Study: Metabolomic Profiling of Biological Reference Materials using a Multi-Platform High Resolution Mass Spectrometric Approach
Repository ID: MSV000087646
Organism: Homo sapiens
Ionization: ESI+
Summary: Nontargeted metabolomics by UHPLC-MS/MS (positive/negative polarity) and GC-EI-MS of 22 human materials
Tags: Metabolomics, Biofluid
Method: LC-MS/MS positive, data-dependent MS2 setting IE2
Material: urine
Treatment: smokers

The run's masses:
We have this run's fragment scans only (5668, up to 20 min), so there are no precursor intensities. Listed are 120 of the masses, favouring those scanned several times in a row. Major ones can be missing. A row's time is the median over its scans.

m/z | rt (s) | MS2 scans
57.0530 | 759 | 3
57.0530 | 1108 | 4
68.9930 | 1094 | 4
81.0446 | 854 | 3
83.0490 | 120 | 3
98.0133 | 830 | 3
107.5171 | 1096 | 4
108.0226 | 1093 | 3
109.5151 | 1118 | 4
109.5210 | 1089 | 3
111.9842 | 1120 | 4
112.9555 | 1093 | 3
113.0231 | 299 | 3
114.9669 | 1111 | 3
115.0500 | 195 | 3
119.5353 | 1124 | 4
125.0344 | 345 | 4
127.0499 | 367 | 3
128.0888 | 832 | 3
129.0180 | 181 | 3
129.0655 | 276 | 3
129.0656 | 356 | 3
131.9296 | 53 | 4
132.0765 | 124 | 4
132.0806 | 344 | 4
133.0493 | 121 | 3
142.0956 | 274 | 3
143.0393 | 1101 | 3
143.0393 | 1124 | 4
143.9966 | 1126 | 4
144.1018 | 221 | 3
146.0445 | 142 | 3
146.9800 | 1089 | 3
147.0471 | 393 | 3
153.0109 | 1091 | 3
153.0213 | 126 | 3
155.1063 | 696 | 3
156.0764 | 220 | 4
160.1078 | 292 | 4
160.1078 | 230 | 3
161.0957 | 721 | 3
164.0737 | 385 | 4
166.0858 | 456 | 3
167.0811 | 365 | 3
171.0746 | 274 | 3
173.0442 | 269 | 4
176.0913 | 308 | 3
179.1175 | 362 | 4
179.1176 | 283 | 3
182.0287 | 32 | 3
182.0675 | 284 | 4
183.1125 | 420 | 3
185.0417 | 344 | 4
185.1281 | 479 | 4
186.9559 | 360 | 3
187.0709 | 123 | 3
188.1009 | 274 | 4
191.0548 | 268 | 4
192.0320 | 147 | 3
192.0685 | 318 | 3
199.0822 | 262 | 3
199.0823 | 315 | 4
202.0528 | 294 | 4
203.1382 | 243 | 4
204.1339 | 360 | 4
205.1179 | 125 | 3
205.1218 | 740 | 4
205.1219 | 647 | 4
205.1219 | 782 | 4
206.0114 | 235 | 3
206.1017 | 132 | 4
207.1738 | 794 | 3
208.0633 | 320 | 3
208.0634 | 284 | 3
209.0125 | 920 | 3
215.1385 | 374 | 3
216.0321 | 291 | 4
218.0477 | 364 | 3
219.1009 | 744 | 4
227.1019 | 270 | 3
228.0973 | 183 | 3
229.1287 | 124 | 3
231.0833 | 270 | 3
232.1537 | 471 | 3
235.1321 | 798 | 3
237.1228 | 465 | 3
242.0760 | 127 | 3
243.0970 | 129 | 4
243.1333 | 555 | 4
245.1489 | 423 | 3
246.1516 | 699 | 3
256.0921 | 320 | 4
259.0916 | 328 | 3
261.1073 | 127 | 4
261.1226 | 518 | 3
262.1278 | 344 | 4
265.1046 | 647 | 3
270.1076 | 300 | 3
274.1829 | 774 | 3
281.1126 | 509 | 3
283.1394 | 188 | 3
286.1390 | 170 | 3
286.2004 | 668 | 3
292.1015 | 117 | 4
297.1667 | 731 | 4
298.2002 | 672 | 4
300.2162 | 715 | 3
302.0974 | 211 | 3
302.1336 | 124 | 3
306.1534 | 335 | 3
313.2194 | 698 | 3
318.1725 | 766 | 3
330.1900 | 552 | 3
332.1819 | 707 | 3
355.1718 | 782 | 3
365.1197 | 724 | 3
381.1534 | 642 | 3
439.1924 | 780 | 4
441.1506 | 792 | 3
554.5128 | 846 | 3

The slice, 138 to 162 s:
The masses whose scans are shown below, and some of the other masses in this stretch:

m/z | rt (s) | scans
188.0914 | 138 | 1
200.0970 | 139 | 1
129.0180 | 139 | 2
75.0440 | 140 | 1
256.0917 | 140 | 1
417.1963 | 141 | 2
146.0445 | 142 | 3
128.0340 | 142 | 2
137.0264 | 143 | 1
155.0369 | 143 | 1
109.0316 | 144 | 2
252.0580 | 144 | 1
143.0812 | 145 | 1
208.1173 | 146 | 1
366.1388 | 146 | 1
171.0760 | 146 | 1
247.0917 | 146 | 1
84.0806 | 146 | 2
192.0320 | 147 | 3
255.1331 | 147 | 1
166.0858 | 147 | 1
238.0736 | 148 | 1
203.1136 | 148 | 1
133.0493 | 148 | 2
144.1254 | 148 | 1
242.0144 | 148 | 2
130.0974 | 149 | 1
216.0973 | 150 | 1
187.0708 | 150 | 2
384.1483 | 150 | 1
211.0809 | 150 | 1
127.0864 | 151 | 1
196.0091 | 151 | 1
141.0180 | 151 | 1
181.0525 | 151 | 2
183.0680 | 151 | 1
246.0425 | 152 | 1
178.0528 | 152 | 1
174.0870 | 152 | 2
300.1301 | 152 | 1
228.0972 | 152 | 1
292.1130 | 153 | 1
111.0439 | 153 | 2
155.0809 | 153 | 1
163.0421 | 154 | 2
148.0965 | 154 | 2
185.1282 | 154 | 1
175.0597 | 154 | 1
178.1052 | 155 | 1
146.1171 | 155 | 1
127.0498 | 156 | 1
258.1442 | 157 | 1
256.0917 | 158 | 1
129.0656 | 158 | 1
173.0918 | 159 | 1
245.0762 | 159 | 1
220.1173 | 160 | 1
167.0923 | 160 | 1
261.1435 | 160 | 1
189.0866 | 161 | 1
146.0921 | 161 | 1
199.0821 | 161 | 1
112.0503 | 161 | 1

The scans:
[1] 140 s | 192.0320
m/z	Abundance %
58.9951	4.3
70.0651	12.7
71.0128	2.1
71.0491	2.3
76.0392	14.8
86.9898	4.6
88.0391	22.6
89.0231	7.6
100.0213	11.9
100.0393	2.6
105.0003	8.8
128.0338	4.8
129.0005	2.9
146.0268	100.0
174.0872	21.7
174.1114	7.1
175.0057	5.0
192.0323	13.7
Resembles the [M+H]+ spectrum of a known compound (CC(NC(CS)C(=O)O)C(=O)O, m/z 194.0482); the precursor differs by -H2. That gives C6H9NO4S ([M+H]+). Treat the relationship as a lead only.
Peak assignments: 58.9951: C2H3S+ | 86.9898: C3H3OS+ | 88.0391: C3H6NO2+ | 100.0213: C4H6NS+ | 105.0003: C3H5O2S+ | 129.0005: C5H5O2S+ | 146.0268: C5H8NO2S+ | 192.0323: C6H10NO4S+ precursor

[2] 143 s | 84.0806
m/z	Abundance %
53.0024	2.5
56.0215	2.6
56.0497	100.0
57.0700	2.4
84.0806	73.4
Composition C5H10N+; not identified further. Estimated probability 1.00.
Structure candidates, most likely first: Pentanenitrile, CCCCC#N as [M+H]+ 0.11 | piperidin-2-ol, OC1CCCCN1 as [M+H-H2O]+ 0.03 | piperidin-4-ol, OC1CCNCC1 as [M+H-H2O]+ 0.03 | Prolinol, OCC1CCCN1 as [M+H-H2O]+ 0.03 | Pentanamide, CCCCC(N)=O as [M+H-H2O]+ 0.03 | not listed 0.77
Peak assignments: 56.0497: C3H6N+ | 84.0806: C5H10N+ precursor

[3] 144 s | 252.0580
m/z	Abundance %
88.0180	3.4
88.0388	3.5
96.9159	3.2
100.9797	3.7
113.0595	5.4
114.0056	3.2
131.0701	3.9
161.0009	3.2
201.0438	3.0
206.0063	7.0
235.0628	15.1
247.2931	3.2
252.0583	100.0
Ion formula probably C8H11N3NaO5+. Another ion of the same compound would help confirm this.

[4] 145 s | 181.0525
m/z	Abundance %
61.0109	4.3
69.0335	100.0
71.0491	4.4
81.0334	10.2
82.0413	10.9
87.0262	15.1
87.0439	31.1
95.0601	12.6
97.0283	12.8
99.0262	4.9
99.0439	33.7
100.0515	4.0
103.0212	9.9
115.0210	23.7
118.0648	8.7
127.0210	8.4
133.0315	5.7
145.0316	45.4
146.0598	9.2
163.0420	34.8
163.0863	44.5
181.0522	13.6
Composition C6H13O4S+; not identified further. Estimated probability 0.99.
Peak assignments: 61.0109: C2H5S+ | 69.0335: C4H5O+ | 71.0491: C4H7O+ | 81.0334: C5H5O+ | 87.0262: C4H7S+ | 87.0439: C4H7O2+ | 97.0283: C5H5O2+ | 99.0262: C5H7S+ | 99.0439: C5H7O2+ | 103.0212: C4H7OS+ | 115.0210: C5H7OS+ | 127.0210: C6H7OS+ | 133.0315: C5H9O2S+ | 145.0316: C6H9O2S+ | 163.0420: C6H11O3S+ | 181.0522: C6H13O4S+ precursor

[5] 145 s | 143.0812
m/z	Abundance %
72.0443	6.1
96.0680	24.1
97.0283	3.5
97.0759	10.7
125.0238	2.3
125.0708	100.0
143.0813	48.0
Composition C6H11N2O2+; not identified further. Estimated probability 1.00.
Peak assignments: 72.0443: C3H6NO+ | 97.0759: C5H9N2+ | 125.0708: C6H9N2O+ | 143.0813: C6H11N2O2+ precursor

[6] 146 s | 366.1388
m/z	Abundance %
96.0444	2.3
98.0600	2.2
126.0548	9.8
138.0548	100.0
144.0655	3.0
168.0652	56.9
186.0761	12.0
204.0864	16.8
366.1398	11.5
Level 2: Gal.beta.1-4GlcNAc | C14H25NO11 | [M+H-H2O]+ | CC(=O)NC1C(O)OC(CO)C(OC2OC(CO)C(O)C(O)C2O)C1O The spectrum does not separate it from Glycan Lacto-N-biose (CC(=O)NC1C(O)OC(CO)C(O)C1OC1OC(CO)C(O)C(O)C1O).
Peak assignments: 126.0548: C6H8NO2+ | 138.0548: C7H8NO2+ | 144.0655: C6H10NO3+ | 168.0652: C8H10NO3+ | 186.0761: C8H12NO4+ | 204.0864: C8H14NO5+ | 366.1398: C14H24NO10+ precursor

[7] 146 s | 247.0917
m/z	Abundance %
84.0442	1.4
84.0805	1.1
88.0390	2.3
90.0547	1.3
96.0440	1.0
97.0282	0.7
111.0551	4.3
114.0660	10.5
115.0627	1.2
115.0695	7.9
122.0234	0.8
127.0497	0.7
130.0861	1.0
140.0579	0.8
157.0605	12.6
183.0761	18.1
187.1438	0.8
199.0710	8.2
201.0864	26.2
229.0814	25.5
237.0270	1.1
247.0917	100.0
Likely formula C9H14N2O6 ([M+H]+, ion C9H15N2O6+). Estimated probability 0.87.
Peak assignments: 84.0442: C4H6NO+ | 84.0805: C5H10N+ | 88.0390: C3H6NO2+ | 90.0547: C3H8NO2+ | 111.0551: C5H7N2O+ | 157.0605: C6H9N2O3+ | 183.0761: C8H11N2O3+ | 199.0710: C8H11N2O4+ | 201.0864: C8H13N2O4+ | 229.0814: C9H13N2O5+ | 247.0917: C9H15N2O6+ precursor

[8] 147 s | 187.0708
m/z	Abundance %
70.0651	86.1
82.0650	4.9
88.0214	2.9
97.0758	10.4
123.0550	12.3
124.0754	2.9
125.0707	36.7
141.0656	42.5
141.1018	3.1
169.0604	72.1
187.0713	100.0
Likely formula C7H10N2O4 ([M+H]+, ion C7H11N2O4+). Estimated probability 0.95.
Peak assignments: 70.0651: C4H8N+ | 82.0650: C5H8N+ | 97.0758: C5H9N2+ | 123.0550: C6H7N2O+ | 125.0707: C6H9N2O+ | 141.0656: C6H9N2O2+ | 169.0604: C7H9N2O3+ | 187.0713: C7H11N2O4+ precursor

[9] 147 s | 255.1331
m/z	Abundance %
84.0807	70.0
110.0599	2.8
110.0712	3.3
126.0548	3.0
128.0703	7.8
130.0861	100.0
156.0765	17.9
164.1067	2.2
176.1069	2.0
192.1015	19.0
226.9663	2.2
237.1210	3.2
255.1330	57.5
Likely formula C12H18N2O4 ([M+H]+, ion C12H19N2O4+). Estimated probability 0.95. Likely class: Carboxylic acids and derivatives.
Structure candidates for C12H18N2O4 [M+H]+, most likely first: Furosine, NC(CCCCNCC(=O)c1ccco1)C(=O)O 0.19 | not listed 0.81
Peak assignments: 84.0807: C5H10N+ | 128.0703: C6H10NO2+ | 130.0861: C6H12NO2+ | 192.1015: C11H14NO2+ | 255.1330: C12H19N2O4+ precursor

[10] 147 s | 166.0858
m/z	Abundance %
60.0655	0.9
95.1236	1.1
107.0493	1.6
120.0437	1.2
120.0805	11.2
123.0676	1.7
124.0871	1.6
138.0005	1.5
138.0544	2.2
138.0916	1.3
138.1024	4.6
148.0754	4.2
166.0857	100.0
Likely formula C9H11NO2 ([M+H]+, ion C9H12NO2+). Estimated probability 0.94.
Peak assignments: 107.0493: C7H7O+ | 120.0437: C7H6NO+ | 120.0805: C8H10N+ | 123.0676: C7H9NO+• | 138.0544: C7H8NO2+ | 138.0916: C8H12NO+ | 148.0754: C9H10NO+ | 166.0857: C9H12NO2+ precursor

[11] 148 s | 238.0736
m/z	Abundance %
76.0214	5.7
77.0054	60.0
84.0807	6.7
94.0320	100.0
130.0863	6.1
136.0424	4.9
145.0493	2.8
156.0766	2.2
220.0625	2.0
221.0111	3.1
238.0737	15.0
Likely formula C8H15NO5S ([M+H]+, ion C8H16NO5S+). A better scan would help confirm this. Estimated probability 0.77.
Peak assignments: 76.0214: C2H6NS+ | 77.0054: C2H5OS+ | 84.0807: C5H10N+ | 94.0320: C2H8NOS+ | 130.0863: C6H12NO2+ | 136.0424: C4H10NO2S+ | 238.0737: C8H16NO5S+ precursor

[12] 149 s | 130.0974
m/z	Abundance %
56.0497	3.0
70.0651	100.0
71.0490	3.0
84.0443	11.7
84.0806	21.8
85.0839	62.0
Composition C5H12N3O+; not identified further. Estimated probability 0.96.
Peak assignments: 70.0651: C4H8N+ | 84.0443: C4H6NO+

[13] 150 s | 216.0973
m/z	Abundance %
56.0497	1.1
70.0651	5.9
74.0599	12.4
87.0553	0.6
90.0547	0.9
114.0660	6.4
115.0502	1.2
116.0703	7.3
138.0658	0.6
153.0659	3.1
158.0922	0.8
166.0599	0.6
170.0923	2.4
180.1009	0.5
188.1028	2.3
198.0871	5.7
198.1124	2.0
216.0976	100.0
Ion formula probably C8H14N3O4+. Estimated probability 0.90.
Peak assignments: 56.0497: C3H6N+ | 70.0651: C4H8N+ | 74.0599: C3H8NO+ | 87.0553: C3H7N2O+ | 90.0547: C3H8NO2+ | 114.0660: C4H8N3O+ | 115.0502: C4H7N2O2+ | 116.0703: C5H10NO2+ | 138.0658: C6H8N3O+ | 153.0659: C7H9N2O2+ | 158.0922: C6H12N3O2+ | 166.0599: C7H8N3O2+ | 170.0923: C7H12N3O2+ | 188.1028: C7H14N3O3+ | 198.0871: C8H12N3O3+ | 216.0976: C8H14N3O4+ precursor

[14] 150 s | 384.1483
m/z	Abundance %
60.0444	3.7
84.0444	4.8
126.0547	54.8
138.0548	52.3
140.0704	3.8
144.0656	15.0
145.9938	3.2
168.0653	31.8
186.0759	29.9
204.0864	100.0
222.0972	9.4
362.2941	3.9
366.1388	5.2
Elutes with scan 6, and together they fit one molecule, C14H25NO11, as [M+H-H2O]+ there and [M+H]+ here. Gal.beta.1-4GlcNAc, CC(=O)NC1C(O)OC(CO)C(OC2OC(CO)C(O)C(O)C2O)C1O or a close isomer (C14H25NO11, [M+H]+). Estimated probability 1.00.
Structure candidates for C14H25NO11 [M+H]+, most likely first: Gal.beta.1-4GlcNAc, CC(=O)NC1C(O)OC(CO)C(OC2OC(CO)C(O)C(O)C2O)C1O 0.27 | Glycan Lacto-N-biose, CC(=O)NC1C(O)OC(CO)C(O)C1OC1OC(CO)C(O)C(O)C1O 0.14 | beta-Galp-(1->6)-GlcNAcp, CC(=O)NC1C(O)OC(COC2OC(CO)C(O)C(O)C2O)C(O)C1O 0.07 | beta-GalpNAc-(1->2)-Galp, CC(=O)NC1C(OC2C(O)OC(CO)C(O)C2O)OC(CO)C(O)C1O 0.03 | not listed 0.49
Peak assignments: 84.0444: C4H6NO+ | 126.0547: C6H8NO2+ | 138.0548: C7H8NO2+ | 144.0656: C6H10NO3+ | 168.0653: C8H10NO3+ | 186.0759: C8H12NO4+ | 204.0864: C8H14NO5+ | 222.0972: C8H16NO6+ | 366.1388: C14H24NO10+

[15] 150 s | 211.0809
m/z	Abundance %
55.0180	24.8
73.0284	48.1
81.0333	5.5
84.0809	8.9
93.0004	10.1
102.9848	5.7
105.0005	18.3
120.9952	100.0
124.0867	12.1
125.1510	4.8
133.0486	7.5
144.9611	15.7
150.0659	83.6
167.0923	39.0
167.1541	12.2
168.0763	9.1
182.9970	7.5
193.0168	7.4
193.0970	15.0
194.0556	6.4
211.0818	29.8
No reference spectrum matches. No confident formula. Precursor loses CO2 to 167.0923. Fragments with one fitting formula: 168.0763 C7H10N3O2+, 167.0923 C7H11N4O+, 124.0867 C6H10N3+, 84.0809 C5H10N+, 73.0284 C3H5O2+, 55.0180 C3H3O+.

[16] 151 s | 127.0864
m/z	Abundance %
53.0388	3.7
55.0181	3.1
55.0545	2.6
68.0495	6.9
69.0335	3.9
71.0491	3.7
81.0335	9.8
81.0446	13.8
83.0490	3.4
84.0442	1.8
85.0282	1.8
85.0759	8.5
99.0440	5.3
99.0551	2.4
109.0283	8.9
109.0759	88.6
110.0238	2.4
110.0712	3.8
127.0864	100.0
Likely formula C6H10N2O ([M+H]+, ion C6H11N2O+). Estimated probability 0.93.
Peak assignments: 53.0388: C4H5+ | 68.0495: C4H6N+ | 69.0335: C4H5O+ | 71.0491: C4H7O+ | 81.0335: C5H5O+ | 81.0446: C4H5N2+ | 85.0759: C4H9N2+ | 109.0759: C6H9N2+ | 127.0864: C6H11N2O+ precursor

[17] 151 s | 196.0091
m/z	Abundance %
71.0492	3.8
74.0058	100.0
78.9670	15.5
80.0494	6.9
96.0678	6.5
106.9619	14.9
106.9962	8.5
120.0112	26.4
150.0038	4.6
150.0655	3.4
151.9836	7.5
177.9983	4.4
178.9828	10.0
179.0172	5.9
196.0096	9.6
Composition C5H10NO3S2+; not identified further. Estimated probability 0.99.
Peak assignments: 74.0058: C2H4NS+ | 78.9670: CH3S2+ | 80.0494: C5H6N+ | 106.9619: C2H3OS2+ | 120.0112: C3H6NO2S+ | 150.0038: C4H8NOS2+ | 151.9836: C3H6NO2S2+ | 177.9983: C5H8NO2S2+ | 178.9828: C5H7O3S2+ | 196.0096: C5H10NO3S2+ precursor

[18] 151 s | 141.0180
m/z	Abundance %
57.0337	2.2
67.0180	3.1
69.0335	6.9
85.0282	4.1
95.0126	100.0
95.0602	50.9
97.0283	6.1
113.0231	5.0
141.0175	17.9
Composition C6H5O4+; not identified further. Possibly formed in the source. Estimated probability 1.00.
Peak assignments: 69.0335: C4H5O+ | 85.0282: C4H5O2+ | 95.0126: C5H3O2+ | 97.0283: C5H5O2+ | 113.0231: C5H5O3+ | 141.0175: C6H5O4+ precursor

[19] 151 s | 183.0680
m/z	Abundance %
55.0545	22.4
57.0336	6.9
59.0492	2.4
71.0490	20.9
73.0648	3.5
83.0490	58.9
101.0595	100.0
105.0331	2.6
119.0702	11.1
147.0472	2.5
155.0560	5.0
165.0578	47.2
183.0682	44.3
Likely formula C6H14O4S ([M+H]+, ion C6H15O4S+). Estimated probability 0.91.
Peak assignments: 55.0545: C4H7+ | 57.0336: C3H5O+ | 71.0490: C4H7O+ | 83.0490: C5H7O+ | 101.0595: C5H9O2+ | 119.0702: C5H11O3+ | 165.0578: C6H13O3S+ | 183.0682: C6H15O4S+ precursor

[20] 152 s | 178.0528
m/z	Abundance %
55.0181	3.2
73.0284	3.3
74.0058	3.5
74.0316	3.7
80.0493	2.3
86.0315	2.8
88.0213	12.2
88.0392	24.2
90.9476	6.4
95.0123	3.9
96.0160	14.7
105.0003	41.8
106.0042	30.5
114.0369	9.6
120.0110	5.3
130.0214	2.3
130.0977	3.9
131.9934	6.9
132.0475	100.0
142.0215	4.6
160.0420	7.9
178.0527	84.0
Likely formula C6H11NO3S ([M+H]+, ion C6H12NO3S+). Estimated probability 0.97. Likely class: Carboxylic acids and derivatives.
Structure candidates for C6H11NO3S [M+H]+, most likely first: 5-methyl-1-oxido-1,4-thiazinan-1-ium-3-carboxylic acid, CC1C[S+]([O-])CC(C(=O)O)N1 0.20 | not listed 0.80
Peak assignments: 88.0213: C3H6NS+ | 88.0392: C3H6NO2+ | 105.0003: C3H5O2S+ | 114.0369: C5H8NS+ | 120.0110: C3H6NO2S+ | 132.0475: C5H10NOS+ | 160.0420: C6H10NO2S+ | 178.0527: C6H12NO3S+ precursor

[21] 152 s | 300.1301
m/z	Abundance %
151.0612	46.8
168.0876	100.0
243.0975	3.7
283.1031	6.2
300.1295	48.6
Likely formula C11H17N5O5 ([M+H]+, ion C11H18N5O5+). Estimated probability 0.99.
Structure candidates for C11H17N5O5 [M+H]+, most likely first: CN1c2c(ncn2C2OC(CO)C(O)C2O)C(=O)NC1N 0.16 | CC1(N)N=C2C(=NCN2C2OC(CO)C(O)C2O)C(=O)N1 0.06 | 6-Hydroxymethyladenosine, NC1(CO)N=CN=C2C1=NCN2C1OC(CO)C(O)C1O 0.05 | not listed 0.73
Peak assignments: 151.0612: C6H7N4O+ | 168.0876: C6H10N5O+ | 283.1031: C11H15N4O5+ | 300.1295: C11H18N5O5+ precursor

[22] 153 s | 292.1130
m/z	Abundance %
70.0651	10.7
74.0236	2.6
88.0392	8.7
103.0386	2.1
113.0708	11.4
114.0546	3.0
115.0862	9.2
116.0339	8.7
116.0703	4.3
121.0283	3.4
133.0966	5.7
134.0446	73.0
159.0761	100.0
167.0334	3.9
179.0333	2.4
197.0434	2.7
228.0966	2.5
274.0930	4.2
Ion formula probably C10H18N3O7+. Estimated probability 0.51.
Peak assignments: 70.0651: C4H8N+ | 88.0392: C3H6NO2+ | 113.0708: C5H9N2O+ | 115.0862: C5H11N2O+ | 116.0339: C4H6NO3+ | 116.0703: C5H10NO2+ | 133.0966: C5H13N2O2+ | 134.0446: C4H8NO4+ | 159.0761: C6H11N2O3+

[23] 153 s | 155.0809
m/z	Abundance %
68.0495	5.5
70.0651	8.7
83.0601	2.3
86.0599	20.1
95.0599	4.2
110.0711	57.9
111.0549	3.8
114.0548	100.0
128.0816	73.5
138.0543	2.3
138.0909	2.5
Composition C7H11N2O2+; not identified further.

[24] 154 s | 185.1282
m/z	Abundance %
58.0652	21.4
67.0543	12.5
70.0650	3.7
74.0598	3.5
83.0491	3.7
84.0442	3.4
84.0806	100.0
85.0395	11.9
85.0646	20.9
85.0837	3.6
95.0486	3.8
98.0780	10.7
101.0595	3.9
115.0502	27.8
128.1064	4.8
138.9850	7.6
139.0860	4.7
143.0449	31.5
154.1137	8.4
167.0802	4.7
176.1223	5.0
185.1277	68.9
Likely formula C9H16N2O2 ([M+H]+, ion C9H17N2O2+). Estimated probability 0.87.
Peak assignments: 58.0652: C3H8N+ | 67.0543: C5H7+ | 84.0806: C5H10N+ | 85.0395: C3H5N2O+ | 85.0646: C5H9O+ | 115.0502: C4H7N2O2+ | 128.1064: C7H14NO+ | 139.0860: C7H11N2O+ | 185.1277: C9H17N2O2+ precursor

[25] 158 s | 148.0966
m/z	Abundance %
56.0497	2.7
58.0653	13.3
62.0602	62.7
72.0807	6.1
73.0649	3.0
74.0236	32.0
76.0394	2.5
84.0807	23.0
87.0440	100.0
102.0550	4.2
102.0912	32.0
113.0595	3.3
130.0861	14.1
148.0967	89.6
Composition C6H14NO3+; not identified further. Estimated probability 1.00.
Peak assignments: 58.0653: C3H8N+ | 62.0602: C2H8NO+ | 72.0807: C4H10N+ | 74.0236: C2H4NO2+ | 84.0807: C5H10N+ | 87.0440: C4H7O2+ | 102.0550: C4H8NO2+ | 102.0912: C5H12NO+ | 130.0861: C6H12NO2+ | 148.0967: C6H14NO3+ precursor

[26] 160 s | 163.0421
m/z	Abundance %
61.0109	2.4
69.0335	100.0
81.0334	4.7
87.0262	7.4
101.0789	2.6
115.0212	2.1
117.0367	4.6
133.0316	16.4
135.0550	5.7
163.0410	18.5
Ion formula probably C6H11O3S+. Estimated probability 0.82.
Peak assignments: 69.0335: C4H5O+ | 81.0334: C5H5O+ | 87.0262: C4H7S+ | 117.0367: C5H9OS+ | 133.0316: C5H9O2S+ | 163.0410: C6H11O3S+ precursor

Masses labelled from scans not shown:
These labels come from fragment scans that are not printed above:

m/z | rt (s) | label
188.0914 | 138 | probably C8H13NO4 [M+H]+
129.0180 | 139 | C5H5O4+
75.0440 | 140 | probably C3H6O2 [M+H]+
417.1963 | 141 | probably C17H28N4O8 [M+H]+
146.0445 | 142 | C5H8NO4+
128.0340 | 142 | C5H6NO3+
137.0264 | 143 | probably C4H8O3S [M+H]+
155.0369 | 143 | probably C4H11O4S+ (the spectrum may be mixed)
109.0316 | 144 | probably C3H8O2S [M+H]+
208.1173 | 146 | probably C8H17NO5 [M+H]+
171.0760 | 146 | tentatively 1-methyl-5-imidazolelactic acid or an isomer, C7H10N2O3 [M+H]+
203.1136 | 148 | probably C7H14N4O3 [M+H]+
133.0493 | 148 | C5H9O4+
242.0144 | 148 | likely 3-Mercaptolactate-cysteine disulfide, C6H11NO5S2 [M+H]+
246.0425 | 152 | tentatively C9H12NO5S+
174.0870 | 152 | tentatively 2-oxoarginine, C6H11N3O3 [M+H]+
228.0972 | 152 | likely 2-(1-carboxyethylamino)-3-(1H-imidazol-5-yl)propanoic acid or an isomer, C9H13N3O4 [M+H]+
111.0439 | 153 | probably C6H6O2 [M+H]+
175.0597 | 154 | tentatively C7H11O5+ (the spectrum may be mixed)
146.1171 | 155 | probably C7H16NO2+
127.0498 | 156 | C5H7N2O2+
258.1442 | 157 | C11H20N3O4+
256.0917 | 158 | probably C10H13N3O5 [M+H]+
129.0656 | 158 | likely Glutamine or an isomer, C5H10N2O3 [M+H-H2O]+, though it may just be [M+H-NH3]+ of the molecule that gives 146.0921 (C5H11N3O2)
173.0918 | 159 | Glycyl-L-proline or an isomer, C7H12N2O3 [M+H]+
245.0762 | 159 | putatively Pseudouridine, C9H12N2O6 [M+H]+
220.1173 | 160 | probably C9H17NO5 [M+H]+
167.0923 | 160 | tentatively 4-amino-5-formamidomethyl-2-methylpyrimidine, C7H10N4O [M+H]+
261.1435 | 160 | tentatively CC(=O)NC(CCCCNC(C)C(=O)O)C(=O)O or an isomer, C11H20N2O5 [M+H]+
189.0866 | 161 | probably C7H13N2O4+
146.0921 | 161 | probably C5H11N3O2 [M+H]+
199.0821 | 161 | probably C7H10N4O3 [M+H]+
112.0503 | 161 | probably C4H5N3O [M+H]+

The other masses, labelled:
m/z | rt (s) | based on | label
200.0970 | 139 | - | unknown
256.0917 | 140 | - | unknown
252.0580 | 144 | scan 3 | tentatively C8H11N3NaO5+
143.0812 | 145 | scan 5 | C6H11N2O2+
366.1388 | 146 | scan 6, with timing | probably [M+H-H2O]+ of the molecule that gives 384.1483 (Gal.beta.1-4GlcNAc or an isomer)
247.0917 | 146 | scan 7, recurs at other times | probably C9H14N2O6 [M+H]+ (perhaps background, or a peak's tail)
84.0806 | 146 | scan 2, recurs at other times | C5H10N+ (perhaps background, or a peak's tail)
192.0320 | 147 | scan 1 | probably C6H9NO4S [M+H]+
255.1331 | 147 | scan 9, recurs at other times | probably C12H18N2O4 [M+H]+ (perhaps background, or a peak's tail)
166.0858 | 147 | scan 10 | probably C9H11NO2 [M+H]+
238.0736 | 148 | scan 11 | probably C8H15NO5S [M+H]+
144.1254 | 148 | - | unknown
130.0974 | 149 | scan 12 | C5H12N3O+
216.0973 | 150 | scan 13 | tentatively C8H14N3O4+
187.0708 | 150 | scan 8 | probably C7H10N2O4 [M+H]+
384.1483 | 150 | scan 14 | Gal.beta.1-4GlcNAc or an isomer, C14H25NO11 [M+H]+
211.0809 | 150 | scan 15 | unknown
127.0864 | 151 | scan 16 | probably C6H10N2O [M+H]+
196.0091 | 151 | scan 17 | C5H10NO3S2+
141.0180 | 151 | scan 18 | C6H5O4+
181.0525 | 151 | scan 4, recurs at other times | C6H13O4S+ (perhaps background, or a peak's tail)
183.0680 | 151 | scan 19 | probably C6H14O4S [M+H]+
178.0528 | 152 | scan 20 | probably C6H11NO3S [M+H]+
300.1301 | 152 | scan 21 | probably C11H17N5O5 [M+H]+
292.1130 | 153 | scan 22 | tentatively C10H18N3O7+
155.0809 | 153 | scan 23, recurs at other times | probably C7H11N2O2+ (perhaps background, or a peak's tail)
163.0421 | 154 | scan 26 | tentatively C6H11O3S+
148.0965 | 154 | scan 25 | C6H14NO3+
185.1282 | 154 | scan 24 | probably C9H16N2O2 [M+H]+
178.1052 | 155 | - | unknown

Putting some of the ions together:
- At 150 s, 2 masses probably come from one molecule, Gal.beta.1-4GlcNAc or an isomer (C14H25NO11): 384.1483 [M+H]+ and 366.1388 [M+H-H2O]+.